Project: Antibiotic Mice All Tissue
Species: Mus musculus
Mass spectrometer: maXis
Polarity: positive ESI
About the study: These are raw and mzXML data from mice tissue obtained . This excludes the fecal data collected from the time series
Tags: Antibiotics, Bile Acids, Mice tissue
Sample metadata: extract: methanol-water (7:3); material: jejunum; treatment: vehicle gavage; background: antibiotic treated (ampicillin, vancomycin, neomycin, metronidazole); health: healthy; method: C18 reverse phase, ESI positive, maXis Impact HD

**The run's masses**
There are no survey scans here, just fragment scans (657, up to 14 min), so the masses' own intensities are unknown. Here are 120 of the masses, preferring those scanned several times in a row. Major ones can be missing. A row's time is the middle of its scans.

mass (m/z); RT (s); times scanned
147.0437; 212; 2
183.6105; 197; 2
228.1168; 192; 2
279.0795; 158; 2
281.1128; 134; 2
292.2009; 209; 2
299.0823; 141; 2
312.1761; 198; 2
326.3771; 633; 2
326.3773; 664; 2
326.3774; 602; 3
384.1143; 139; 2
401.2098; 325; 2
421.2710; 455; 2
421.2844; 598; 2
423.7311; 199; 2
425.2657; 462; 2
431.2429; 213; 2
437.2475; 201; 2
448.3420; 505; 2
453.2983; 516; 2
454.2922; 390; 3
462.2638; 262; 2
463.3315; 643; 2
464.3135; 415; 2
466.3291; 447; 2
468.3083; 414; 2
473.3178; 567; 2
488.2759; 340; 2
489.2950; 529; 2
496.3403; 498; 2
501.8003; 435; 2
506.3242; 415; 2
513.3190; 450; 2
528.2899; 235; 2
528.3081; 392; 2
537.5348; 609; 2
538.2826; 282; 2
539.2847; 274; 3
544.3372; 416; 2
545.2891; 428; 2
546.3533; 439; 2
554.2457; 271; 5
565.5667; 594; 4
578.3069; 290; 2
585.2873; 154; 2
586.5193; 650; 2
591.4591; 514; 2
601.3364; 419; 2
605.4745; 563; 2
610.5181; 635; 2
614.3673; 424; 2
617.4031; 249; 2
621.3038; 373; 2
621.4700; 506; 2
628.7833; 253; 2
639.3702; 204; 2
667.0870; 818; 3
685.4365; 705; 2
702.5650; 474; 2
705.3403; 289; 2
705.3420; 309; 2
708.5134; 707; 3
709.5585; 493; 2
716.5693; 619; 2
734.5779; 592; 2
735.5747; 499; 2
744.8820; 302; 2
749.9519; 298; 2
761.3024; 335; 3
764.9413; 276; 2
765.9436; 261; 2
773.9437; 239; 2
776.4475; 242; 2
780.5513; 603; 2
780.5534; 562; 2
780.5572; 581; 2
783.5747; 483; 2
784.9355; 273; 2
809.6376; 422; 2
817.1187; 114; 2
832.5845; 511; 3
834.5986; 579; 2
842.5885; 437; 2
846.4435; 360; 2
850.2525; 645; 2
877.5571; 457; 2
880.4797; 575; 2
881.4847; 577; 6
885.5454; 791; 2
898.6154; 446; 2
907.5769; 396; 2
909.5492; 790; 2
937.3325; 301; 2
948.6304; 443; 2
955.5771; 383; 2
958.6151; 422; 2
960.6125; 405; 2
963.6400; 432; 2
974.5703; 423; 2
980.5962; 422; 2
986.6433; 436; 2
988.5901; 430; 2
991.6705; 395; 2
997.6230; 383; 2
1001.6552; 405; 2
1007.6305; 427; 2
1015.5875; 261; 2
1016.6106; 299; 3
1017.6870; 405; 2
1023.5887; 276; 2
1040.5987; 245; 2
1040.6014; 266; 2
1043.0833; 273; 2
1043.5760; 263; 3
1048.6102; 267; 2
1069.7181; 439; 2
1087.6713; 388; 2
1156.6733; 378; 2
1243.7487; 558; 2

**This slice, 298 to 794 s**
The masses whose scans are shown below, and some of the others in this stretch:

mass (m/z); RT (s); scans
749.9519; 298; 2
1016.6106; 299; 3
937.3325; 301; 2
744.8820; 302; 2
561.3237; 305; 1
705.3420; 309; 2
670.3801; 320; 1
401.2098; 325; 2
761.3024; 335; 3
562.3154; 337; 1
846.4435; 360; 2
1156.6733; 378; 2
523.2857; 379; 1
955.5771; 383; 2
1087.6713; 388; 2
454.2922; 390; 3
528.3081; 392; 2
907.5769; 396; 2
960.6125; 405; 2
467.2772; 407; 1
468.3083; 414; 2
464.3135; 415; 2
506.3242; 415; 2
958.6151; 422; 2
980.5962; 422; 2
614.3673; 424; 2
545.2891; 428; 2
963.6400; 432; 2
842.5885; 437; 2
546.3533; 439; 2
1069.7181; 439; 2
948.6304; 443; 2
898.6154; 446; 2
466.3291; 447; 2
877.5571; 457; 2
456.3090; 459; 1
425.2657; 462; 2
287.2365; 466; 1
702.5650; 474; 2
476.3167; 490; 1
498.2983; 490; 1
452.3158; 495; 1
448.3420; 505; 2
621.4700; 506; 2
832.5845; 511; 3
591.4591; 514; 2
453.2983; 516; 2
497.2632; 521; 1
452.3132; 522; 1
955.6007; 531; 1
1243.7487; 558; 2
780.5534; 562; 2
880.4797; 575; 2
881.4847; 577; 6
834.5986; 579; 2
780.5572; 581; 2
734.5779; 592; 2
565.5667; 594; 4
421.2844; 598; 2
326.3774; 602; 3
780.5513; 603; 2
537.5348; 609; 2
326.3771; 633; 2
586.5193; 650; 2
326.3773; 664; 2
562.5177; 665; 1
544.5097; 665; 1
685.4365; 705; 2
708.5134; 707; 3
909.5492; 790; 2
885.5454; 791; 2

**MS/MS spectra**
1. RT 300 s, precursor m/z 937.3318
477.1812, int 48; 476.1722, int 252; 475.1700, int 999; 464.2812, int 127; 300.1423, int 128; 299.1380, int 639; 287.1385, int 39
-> Tentatively Bilirubin diglucuronide, C=CC1=C(C)C(=Cc2[nH]c(Cc3[nH]c(C=C4NC(=O)C(C)=C4C=C)c(C)c3CCC(=O)OC3OC(C(=O)O)C(O)C(O)C3O)c(CCC(=O)OC3OC(C(=O)O)C(O)C(O)C3O)c2C)NC1=O or a related isomer (C45H52N4O18, [M+H]+). Estimated probability 0.52. Likely class: Tetrapyrroles and derivatives.
Candidates for C45H52N4O18 [M+H]+, with the chance of each:
  Bilirubin diglucuronide, C=CC1=C(C)C(=Cc2[nH]c(Cc3[nH]c(C=C4NC(=O)C(C)=C4C=C)c(C)c3CCC(=O)OC3OC(C(=O)O)C(O)C(O)C3O)c(CCC(=O)OC3OC(C(=O)O)C(O)C(O)C3O)c2C)NC1=O, p=0.30
  C=CC1=C(C)C(OC(=O)C2OC(O)C(O)C(O)C2O)=NC1=Cc1[nH]c(Cc2[nH]c(C=C3N=C(OC(=O)C4OC(O)C(O)C(O)C4O)C(C=C)=C3C)c(C)c2CCC(=O)O)c(CCC(=O)O)c1C, p=0.04
  not listed, p=0.66
Fragment ions:
  299.1380 = C17H19N2O3+

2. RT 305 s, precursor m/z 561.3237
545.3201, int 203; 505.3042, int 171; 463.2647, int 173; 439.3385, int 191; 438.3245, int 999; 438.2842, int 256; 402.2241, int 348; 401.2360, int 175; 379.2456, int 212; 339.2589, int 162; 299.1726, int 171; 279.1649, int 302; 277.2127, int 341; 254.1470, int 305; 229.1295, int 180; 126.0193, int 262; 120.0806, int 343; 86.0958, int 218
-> Low-mass fragments fit 120.0806 C8H10N+, 86.0958 C5H12N+. Formula: undetermined. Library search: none.

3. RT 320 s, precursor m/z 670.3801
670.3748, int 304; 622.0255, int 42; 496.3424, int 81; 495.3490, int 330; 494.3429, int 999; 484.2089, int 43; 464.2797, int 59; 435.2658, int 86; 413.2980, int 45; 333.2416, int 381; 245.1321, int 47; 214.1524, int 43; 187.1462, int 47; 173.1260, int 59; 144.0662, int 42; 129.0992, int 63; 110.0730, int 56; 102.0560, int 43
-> Best ion formula, uncertain: C34H56NO12+. Estimated probability 0.90.
Fragment ions:
  144.0662 = C6H10NO3+
  245.1321 = C19H17+
  333.2416 = C21H33O3+
  496.3424 = C31H46NO4+
  670.3748 = C34H56NO12+ precursor

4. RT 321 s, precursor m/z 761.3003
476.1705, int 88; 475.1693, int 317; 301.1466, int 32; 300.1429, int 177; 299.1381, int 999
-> Tentatively Bilirubin glucuronide, C=CC1=C(C)C(=Cc2[nH]c(Cc3[nH]c(C=C4NC(=O)C(C)=C4C=C)c(C)c3CCC(=O)O)c(CCC(=O)OC3OC(C(=O)O)C(O)C(O)C3O)c2C)NC1=O or a related isomer (C39H44N4O12, [M+H]+). Estimated probability 0.52. Likely class: Tetrapyrroles and derivatives.
Candidates for C39H44N4O12 [M+H]+, with the chance of each:
  Bilirubin glucuronide, C=CC1=C(C)C(=Cc2[nH]c(Cc3[nH]c(C=C4NC(=O)C(C)=C4C=C)c(C)c3CCC(=O)O)c(CCC(=O)OC3OC(C(=O)O)C(O)C(O)C3O)c2C)NC1=O, p=0.23
  mono(glucosyluronic acid)bilirubin, C=CC1=C(C)C(=Cc2[nH]c(Cc3[nH]c(C=C4NC(=O)C(C)=C4C=C)c(C)c3CCC(=O)OC3OC(C(=O)O)C(O)C(O)C3O)c(CCC(=O)O)c2C)NC1=O, p=0.21
  C=CC1=C(C)C(=Cc2[nH]c(Cc3[nH]c(C=C4NC(=O)C(C)=C4C=C)c(C)c3CCC(=O)O)c(CCC(=O)OC3C(O)C(O)OC(C(=O)O)C3O)c2C)NC1=O, p=0.03
  C=CC1=C(C)C(=Cc2[nH]c(Cc3[nH]c(C=C4NC(=O)C(C)=C4C=C)c(C)c3CCC(=O)O)c(CCC(=O)OC3C(O)OC(C(=O)O)C(O)C3O)c2C)NC1=O, p=0.03
  not listed, p=0.50
Fragment ions:
  299.1381 = C17H19N2O3+
  475.1693 = C23H27N2O9+

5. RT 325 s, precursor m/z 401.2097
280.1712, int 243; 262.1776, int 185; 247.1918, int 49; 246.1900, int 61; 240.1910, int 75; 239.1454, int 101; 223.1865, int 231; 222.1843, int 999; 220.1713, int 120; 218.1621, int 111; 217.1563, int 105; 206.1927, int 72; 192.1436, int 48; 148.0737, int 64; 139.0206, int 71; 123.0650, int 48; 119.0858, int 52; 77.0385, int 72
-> Low-mass fragments fit 119.0858 C9H11+, 77.0385 C6H5+. Formula: undetermined. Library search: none.

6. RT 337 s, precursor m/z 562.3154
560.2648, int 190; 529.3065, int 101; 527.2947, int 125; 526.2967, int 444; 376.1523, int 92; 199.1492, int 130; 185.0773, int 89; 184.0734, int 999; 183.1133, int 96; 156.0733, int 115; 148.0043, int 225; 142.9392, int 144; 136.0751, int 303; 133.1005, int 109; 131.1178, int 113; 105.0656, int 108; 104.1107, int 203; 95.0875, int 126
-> Low-mass fragments fit 133.1005 C10H13+. Formula: undetermined. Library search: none.

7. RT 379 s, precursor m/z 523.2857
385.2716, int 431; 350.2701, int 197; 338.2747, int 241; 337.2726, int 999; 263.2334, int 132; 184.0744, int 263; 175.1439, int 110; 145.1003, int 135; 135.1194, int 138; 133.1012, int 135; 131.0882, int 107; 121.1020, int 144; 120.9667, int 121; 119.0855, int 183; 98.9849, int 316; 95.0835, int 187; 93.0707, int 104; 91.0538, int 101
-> Best ion formula, uncertain: C24H39N6O7+. This spectrum alone may not be enough to confirm it. Estimated probability 0.71.
Candidates for C24H38N6O7 [M+H]+, with the chance of each:
  CC(C)C(NC(=O)C1CCCN1C(=O)CNC(=O)C1CCCN1C(=O)C1CCCN1C(=O)CN)C(=O)O (in silico), p=0.12
  not listed, p=0.88
Fragment ions:
  91.0538 = C7H7+
  93.0707 = C7H9+
  119.0855 = C9H11+
  133.1012 = C10H13+
  145.1003 = C11H13+
  175.1439 = C8H19N2O2+
  263.2334 = C13H31N2O3+
  350.2701 = C21H36NO3+

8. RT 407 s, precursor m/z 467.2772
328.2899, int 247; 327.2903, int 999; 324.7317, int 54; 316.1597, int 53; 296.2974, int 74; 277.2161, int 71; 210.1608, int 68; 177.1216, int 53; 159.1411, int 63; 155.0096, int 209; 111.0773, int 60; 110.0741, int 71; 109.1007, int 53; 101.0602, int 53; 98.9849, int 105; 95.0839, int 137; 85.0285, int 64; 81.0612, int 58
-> Best ion formula, uncertain: C22H44O8P+. Estimated probability 0.59. Likely class: Glycerophospholipids.
Fragment ions:
  85.0285 = C4H5O2+
  98.9849 = H4O4P+
  101.0602 = C5H9O2+
  109.1007 = C8H13+
  155.0096 = C3H8O5P+
  327.2903 = C20H39O3+

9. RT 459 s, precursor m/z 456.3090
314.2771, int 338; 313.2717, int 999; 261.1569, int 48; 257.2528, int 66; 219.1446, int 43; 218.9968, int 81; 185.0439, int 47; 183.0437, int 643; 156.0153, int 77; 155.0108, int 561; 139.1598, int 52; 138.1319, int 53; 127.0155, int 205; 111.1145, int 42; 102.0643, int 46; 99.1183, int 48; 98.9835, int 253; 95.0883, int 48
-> C21H47NO7P+; most likely C21H43O7P as [M+NH4]+. No structure assigned. Estimated probability 0.80. Likely class: Glycerophospholipids.
Candidates for C21H43O7P [M+NH4]+, with the chance of each:
  CCCCCCCCCCCCCCCC(=O)OCC(O)COP(=O)(O)OCC, p=0.49
  not listed, p=0.51
Fragment ions:
  98.9835 = H4O4P+
  127.0155 = C2H8O4P+
  155.0108 = C3H8O5P+
  313.2717 = C19H37O3+

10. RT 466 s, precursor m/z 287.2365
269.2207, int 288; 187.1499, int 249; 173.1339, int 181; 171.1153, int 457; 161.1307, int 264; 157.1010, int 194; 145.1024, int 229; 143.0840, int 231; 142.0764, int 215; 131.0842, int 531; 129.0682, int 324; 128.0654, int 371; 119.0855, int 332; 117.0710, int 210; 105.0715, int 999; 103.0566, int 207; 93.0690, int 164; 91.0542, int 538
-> Best ion formula, uncertain: C20H31O+. This spectrum alone may not be enough to confirm it.

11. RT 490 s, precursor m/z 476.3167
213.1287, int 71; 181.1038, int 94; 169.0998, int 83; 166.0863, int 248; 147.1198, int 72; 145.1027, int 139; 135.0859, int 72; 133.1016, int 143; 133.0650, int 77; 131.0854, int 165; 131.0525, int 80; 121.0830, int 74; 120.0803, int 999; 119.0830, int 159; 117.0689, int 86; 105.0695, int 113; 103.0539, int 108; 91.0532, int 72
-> C31H41NO3, [M+H]+: FA 22:6 amide of phenylalanine or an isomer (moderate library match). Compound class: N-acyl amide.
Fragment ions:
  91.0532 = C7H7+
  103.0539 = C8H7+
  105.0695 = C8H9+
  117.0689 = C9H9+
  120.0803 = C8H10N+
  131.0854 = C10H11+
  133.1016 = C10H13+
  166.0863 = C9H12NO2+
  169.0998 = C13H13+

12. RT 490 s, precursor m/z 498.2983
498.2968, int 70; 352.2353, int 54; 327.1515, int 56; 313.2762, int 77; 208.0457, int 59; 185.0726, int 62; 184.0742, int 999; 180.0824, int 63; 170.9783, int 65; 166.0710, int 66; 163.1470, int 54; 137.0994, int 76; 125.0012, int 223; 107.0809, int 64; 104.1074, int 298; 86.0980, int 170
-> Appears at about the same time as scan 11, and the two masses fit one molecule, C31H41NO3, as [M+H]+ there and [M+Na]+ here. Going by this scan only: Low-mass fragments fit 163.1470 C12H19+, 107.0809 C3H11N2O2+, 104.1074 C5H14NO+. Formula: undetermined. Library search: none.

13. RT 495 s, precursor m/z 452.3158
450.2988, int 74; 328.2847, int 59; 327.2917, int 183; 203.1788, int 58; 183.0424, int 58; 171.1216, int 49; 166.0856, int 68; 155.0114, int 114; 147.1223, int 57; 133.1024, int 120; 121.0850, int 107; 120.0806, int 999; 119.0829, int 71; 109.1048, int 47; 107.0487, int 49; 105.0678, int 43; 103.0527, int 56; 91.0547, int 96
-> A weak lead: FA 20:4 amide of phenylalanine, C29H41NO3, [M+H]+. Estimated probability 0.61.
Fragment ions:
  91.0547 = C7H7+
  107.0487 = C7H7O+
  120.0806 = C8H10N+
  166.0856 = C9H12NO2+
  183.0424 = C12H7O2+
  203.1788 = C15H23+
  327.2917 = C23H37N+•

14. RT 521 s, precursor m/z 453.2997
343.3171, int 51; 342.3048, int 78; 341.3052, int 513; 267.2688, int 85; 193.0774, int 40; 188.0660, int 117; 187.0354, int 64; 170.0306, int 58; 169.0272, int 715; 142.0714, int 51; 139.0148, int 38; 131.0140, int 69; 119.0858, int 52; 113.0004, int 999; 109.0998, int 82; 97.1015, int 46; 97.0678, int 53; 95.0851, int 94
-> Tentatively CCCCCCCCCCCCCCCCCC(=O)OCC(O)COP(=O)(O)OC or a related isomer (C22H45O7P, [M+H]+). Estimated probability 0.61. Likely class: Glycerophospholipids.
Fragment ions:
  95.0851 = C7H11+
  97.1015 = C7H13+
  113.0004 = CH6O4P+
  119.0858 = C9H11+
  187.0354 = C4H12O6P+
  267.2688 = C18H35O+
  341.3052 = C21H41O3+

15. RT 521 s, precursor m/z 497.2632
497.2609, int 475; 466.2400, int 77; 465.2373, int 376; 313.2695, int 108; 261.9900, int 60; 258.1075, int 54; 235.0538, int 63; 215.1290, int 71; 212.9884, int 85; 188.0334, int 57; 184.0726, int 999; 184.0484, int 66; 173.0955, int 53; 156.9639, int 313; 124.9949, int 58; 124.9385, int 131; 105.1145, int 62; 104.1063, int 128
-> Mass differences fit CH4O to 465.2373. Low-mass fragments fit 104.1063 C5H14NO+. Formula: undetermined. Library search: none.

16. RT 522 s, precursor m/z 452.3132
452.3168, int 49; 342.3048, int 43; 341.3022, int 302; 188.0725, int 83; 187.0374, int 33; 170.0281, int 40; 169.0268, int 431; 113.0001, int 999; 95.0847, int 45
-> Best ion formula, uncertain: C22H47NO6P+. Estimated probability 0.53.
Fragment ions:
  95.0847 = C7H11+
  113.0001 = CH6O4P+
  341.3022 = C21H41O3+
  452.3168 = C22H47NO6P+ precursor

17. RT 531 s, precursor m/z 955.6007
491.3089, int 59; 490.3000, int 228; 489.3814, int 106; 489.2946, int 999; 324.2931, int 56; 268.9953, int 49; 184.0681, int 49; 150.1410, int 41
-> C46H94NaO14P2+; most likely C23H47O7P as [2M+Na]+. No structure assigned. Estimated probability 0.82. Likely class: Glycerophospholipids. Another ion of the same compound would help confirm this.

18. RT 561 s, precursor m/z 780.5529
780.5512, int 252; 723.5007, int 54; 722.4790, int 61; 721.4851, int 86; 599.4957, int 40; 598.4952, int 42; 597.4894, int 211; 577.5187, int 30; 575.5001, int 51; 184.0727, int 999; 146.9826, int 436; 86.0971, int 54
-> Likely the lipid PC 36:5 (C44H78NO8P, [M+H]+). Estimated probability 0.78.
Fragment ions:
  86.0971 = C5H12N+
  184.0727 = C5H15NO4P+
  575.5001 = C37H67O4+
  780.5512 = C44H79NO8P+ precursor

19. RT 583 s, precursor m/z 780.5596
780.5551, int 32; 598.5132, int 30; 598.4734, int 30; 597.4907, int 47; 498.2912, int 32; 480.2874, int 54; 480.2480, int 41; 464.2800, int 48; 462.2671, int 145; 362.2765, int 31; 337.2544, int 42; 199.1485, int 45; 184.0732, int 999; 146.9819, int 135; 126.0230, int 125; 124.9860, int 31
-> C44H79NO8P+; most likely C44H78NO8P as [M+H]+. No structure assigned. Estimated probability 0.83. Likely class: Glycerophospholipids.
Fragment ions:
  184.0732 = C5H15NO4P+
  199.1485 = C15H19+
  480.2480 = C25H39NO6P+
  480.2874 = C26H43NO5P+
  780.5551 = C44H79NO8P+ precursor

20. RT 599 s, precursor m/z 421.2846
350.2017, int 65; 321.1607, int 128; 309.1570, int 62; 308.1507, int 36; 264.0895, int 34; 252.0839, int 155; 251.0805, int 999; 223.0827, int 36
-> C27H37N2O2+; most likely C27H36N2O2 as [M+H]+. No structure assigned. Estimated probability 0.98. Likely class: Anthracenes.
Candidates for C27H36N2O2 [M+H]+, with the chance of each:
  1-(2-ethylhexylamino)-4-(pentylamino)anthracene-9,10-dione, CCCCCNc1ccc(NCC(CC)CCCC)c2c1C(=O)c1ccccc1C2=O, p=0.10
  CCCCCCCCNc1ccc(NCCCCC)c2c1C(=O)c1ccccc1C2=O (in silico), p=0.09
  CCCCC(CC)CNc1ccc(NCCC(C)C)c2c1C(=O)c1ccccc1C2=O, p=0.09
  not listed, p=0.72
Fragment ions:
  251.0805 = C15H11N2O2+
  309.1570 = C19H21N2O2+
  321.1607 = C20H21N2O2+

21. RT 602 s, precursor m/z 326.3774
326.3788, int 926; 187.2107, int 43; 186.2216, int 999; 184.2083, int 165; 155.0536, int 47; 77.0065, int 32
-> Composition C22H48N+; not identified further. Estimated probability 1.00. Likely class: Organonitrogen compounds.
Fragment ions:
  186.2216 = C12H28N+
  326.3788 = C22H48N+ precursor

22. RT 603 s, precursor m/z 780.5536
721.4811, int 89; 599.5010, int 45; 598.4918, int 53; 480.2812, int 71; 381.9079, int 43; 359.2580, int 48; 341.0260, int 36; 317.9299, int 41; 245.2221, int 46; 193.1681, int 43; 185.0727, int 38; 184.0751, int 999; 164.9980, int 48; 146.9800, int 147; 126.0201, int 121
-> C44H79NO8P+; most likely C44H78NO8P as [M+H]+. No structure assigned. Estimated probability 0.91. Likely class: Glycerophospholipids.
Fragment ions:
  184.0751 = C12H10NO+
  359.2580 = C23H35O3+
  598.4918 = C35H69NO4P+
  599.5010 = C39H67O4+
  721.4811 = C41H70O8P+ (C3H9N lost)

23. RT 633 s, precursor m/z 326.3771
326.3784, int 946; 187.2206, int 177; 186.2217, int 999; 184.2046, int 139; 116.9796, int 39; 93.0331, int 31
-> Composition C22H48N+; not identified further. Estimated probability 1.00. Likely class: Organonitrogen compounds.
Fragment ions:
  184.2046 = C12H26N+
  186.2217 = C12H28N+
  326.3784 = C22H48N+ precursor

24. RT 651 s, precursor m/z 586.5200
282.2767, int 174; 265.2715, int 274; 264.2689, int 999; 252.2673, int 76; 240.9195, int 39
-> C38H68NO3+; most likely C38H67NO3 as [M+H]+. No structure assigned. Estimated probability 0.94.
Fragment ions:
  252.2673 = C17H34N+
  264.2689 = C18H34N+
  282.2767 = C18H36NO+

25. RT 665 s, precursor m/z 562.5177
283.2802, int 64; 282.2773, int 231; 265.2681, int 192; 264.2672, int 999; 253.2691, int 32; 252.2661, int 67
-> Fragments are those of a ceramide. Mass fits Cer 18:1;O2/18:2, C36H67NO3, as [M+H]+.
Fragment ions:
  264.2672 = C18H34N+
  282.2773 = C18H36NO+

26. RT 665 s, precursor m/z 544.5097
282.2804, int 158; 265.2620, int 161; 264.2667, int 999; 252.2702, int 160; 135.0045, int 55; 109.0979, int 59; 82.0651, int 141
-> Comes out with scan 25, and the two masses fit one molecule, C36H67NO3, as [M+H]+ there and [M+H-H2O]+ here. [M+H-H2O]+ of Cer 18:1;O2/18:2, C36H67NO3 (rule-based lipid annotation).
Fragment ions:
  82.0651 = C5H8N+
  264.2667 = C18H34N+

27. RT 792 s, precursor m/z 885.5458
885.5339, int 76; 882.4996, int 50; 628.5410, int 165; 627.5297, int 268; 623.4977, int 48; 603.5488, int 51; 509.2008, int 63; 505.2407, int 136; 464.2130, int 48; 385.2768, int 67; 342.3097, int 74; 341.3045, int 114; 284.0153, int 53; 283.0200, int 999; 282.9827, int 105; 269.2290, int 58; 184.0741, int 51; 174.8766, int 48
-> C45H83NaO13P+; most likely C45H83O13P as [M+Na]+. No structure assigned. Estimated probability 0.76. Likely class: Glycerophospholipids.
Fragment ions:
  341.3045 = C21H41O3+
  885.5339 = C45H83NaO13P+ precursor

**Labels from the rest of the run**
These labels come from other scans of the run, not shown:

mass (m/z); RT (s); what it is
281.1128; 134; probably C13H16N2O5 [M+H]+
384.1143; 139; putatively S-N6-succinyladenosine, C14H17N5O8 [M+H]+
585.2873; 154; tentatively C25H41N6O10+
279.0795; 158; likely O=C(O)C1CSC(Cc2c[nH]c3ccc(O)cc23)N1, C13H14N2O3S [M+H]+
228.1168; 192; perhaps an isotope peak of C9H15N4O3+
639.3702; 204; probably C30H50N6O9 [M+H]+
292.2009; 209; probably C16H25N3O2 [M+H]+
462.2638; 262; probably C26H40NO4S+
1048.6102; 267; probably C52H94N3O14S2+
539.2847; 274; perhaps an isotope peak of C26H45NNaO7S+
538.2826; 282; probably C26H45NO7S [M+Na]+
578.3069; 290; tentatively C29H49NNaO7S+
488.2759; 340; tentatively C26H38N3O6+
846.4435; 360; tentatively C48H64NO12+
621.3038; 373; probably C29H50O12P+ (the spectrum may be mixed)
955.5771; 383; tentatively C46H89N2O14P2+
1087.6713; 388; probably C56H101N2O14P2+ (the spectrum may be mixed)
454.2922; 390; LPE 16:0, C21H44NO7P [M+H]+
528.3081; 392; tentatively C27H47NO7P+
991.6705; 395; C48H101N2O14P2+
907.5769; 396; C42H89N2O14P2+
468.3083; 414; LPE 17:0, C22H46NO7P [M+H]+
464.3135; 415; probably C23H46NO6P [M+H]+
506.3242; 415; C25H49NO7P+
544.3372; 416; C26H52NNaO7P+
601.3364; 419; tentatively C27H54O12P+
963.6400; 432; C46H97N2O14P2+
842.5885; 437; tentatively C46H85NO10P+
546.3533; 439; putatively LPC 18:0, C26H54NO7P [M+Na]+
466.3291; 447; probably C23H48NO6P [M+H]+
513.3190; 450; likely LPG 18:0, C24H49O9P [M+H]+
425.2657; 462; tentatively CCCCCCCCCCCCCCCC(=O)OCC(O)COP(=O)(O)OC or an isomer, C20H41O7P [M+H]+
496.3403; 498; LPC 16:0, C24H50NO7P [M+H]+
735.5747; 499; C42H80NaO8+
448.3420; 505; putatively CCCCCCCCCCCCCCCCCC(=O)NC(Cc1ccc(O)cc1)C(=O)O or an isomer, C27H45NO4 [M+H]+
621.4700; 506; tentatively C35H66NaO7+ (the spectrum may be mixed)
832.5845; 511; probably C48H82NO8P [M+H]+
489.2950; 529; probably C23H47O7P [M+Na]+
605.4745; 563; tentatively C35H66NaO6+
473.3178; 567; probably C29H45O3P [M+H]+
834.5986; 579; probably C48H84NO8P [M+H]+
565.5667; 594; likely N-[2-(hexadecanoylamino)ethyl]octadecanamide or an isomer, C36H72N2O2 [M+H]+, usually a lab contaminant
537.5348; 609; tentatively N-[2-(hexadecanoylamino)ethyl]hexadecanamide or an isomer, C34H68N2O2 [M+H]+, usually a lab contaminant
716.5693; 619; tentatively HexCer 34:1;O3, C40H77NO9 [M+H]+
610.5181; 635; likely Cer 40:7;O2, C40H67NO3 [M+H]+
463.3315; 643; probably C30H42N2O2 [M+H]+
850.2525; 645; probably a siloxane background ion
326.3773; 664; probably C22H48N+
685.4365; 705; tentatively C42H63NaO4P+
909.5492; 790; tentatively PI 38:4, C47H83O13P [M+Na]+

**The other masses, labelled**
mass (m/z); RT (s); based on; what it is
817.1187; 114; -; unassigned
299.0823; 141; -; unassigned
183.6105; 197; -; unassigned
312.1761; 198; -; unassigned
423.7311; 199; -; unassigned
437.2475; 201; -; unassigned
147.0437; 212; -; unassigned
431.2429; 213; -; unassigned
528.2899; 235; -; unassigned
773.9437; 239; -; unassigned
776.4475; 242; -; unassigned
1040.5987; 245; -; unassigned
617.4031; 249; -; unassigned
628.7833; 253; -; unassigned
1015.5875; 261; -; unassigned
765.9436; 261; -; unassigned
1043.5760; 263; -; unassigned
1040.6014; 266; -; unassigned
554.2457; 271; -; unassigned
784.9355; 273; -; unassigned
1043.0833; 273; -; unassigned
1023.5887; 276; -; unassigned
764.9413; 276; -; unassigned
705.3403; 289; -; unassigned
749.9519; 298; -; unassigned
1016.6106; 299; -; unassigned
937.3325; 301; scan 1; tentatively Bilirubin diglucuronide or an isomer, C45H52N4O18 [M+H]+
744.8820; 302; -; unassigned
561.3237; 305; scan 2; unassigned
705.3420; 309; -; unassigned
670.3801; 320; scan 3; tentatively C34H56NO12+
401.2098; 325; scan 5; unassigned
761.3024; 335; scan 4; tentatively Bilirubin glucuronide or an isomer, C39H44N4O12 [M+H]+
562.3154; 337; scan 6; unassigned
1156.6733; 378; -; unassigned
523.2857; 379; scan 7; tentatively C24H39N6O7+
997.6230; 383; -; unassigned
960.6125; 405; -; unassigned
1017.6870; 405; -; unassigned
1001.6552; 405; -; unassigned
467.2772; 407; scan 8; tentatively C22H44O8P+
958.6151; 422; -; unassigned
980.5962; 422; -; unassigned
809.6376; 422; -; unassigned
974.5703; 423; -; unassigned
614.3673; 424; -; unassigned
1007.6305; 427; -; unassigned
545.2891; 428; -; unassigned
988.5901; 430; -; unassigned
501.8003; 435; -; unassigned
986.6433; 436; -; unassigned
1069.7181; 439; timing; probably [2M+Na]+ of the molecule that gives 546.3533 (putatively LPC 18:0)
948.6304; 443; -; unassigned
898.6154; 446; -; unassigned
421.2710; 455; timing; probably [M+H-H2O]+ of the molecule that gives 456.3090 (C21H43O7P)
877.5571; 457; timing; probably [2M+H]+ of the molecule that gives 456.3090 (C21H43O7P)
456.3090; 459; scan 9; probably C21H43O7P [M+NH4]+
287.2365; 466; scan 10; tentatively C20H31O+
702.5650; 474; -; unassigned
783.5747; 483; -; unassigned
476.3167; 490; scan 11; tentatively FA 22:6 amide of phenylalanine or an isomer, C31H41NO3 [M+H]+
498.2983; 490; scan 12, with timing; probably [M+Na]+ of the molecule that gives 476.3167 (tentatively FA 22:6 amide of phenylalanine or an isomer)
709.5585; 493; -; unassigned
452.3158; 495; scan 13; tentatively FA 20:4 amide of phenylalanine, C29H41NO3 [M+H]+
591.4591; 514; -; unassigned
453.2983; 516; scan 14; tentatively CCCCCCCCCCCCCCCCCC(=O)OCC(O)COP(=O)(O)OC or an isomer, C22H45O7P [M+H]+
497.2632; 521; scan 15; unassigned
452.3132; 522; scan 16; tentatively C22H47NO6P+
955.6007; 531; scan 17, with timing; probably [2M+Na]+ of the molecule that gives 489.2950 (C23H47O7P)
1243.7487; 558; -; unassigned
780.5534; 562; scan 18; likely PC 36:5, C44H78NO8P [M+H]+
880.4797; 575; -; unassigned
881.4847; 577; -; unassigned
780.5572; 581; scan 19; probably C44H78NO8P [M+H]+
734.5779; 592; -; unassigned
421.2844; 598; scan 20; probably C27H36N2O2 [M+H]+
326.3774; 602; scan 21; C22H48N+
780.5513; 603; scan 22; probably C44H78NO8P [M+H]+
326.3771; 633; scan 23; C22H48N+
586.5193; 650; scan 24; probably C38H67NO3 [M+H]+
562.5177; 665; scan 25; Cer 18:1;O2/18:2, C36H67NO3 [M+H]+
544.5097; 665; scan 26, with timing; probably [M+H-H2O]+ of the molecule that gives 562.5177 (Cer 18:1;O2/18:2)
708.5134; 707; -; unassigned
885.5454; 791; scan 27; probably C45H83O13P [M+Na]+
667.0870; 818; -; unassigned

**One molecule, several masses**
- At 439 s, 2 masses probably come from one molecule, putatively LPC 18:0 (C26H54NO7P): 546.3533 [M+Na]+ and 1069.7181 [2M+Na]+.
- At 459 s, 3 masses probably come from one molecule, C21H43O7P: 456.3090 [M+NH4]+, 421.2710 [M+H-H2O]+ and 877.5571 [2M+H]+.
- At 490 s, 2 masses probably come from one molecule, tentatively FA 22:6 amide of phenylalanine or an isomer (C31H41NO3): 476.3167 [M+H]+ and 498.2983 [M+Na]+.
- At 529 s, 2 masses probably come from one molecule, C23H47O7P: 489.2950 [M+Na]+ and 955.6007 [2M+Na]+.
- At 665 s, 2 masses probably come from one molecule, Cer 18:1;O2/18:2 (C36H67NO3): 562.5177 [M+H]+ and 544.5097 [M+H-H2O]+.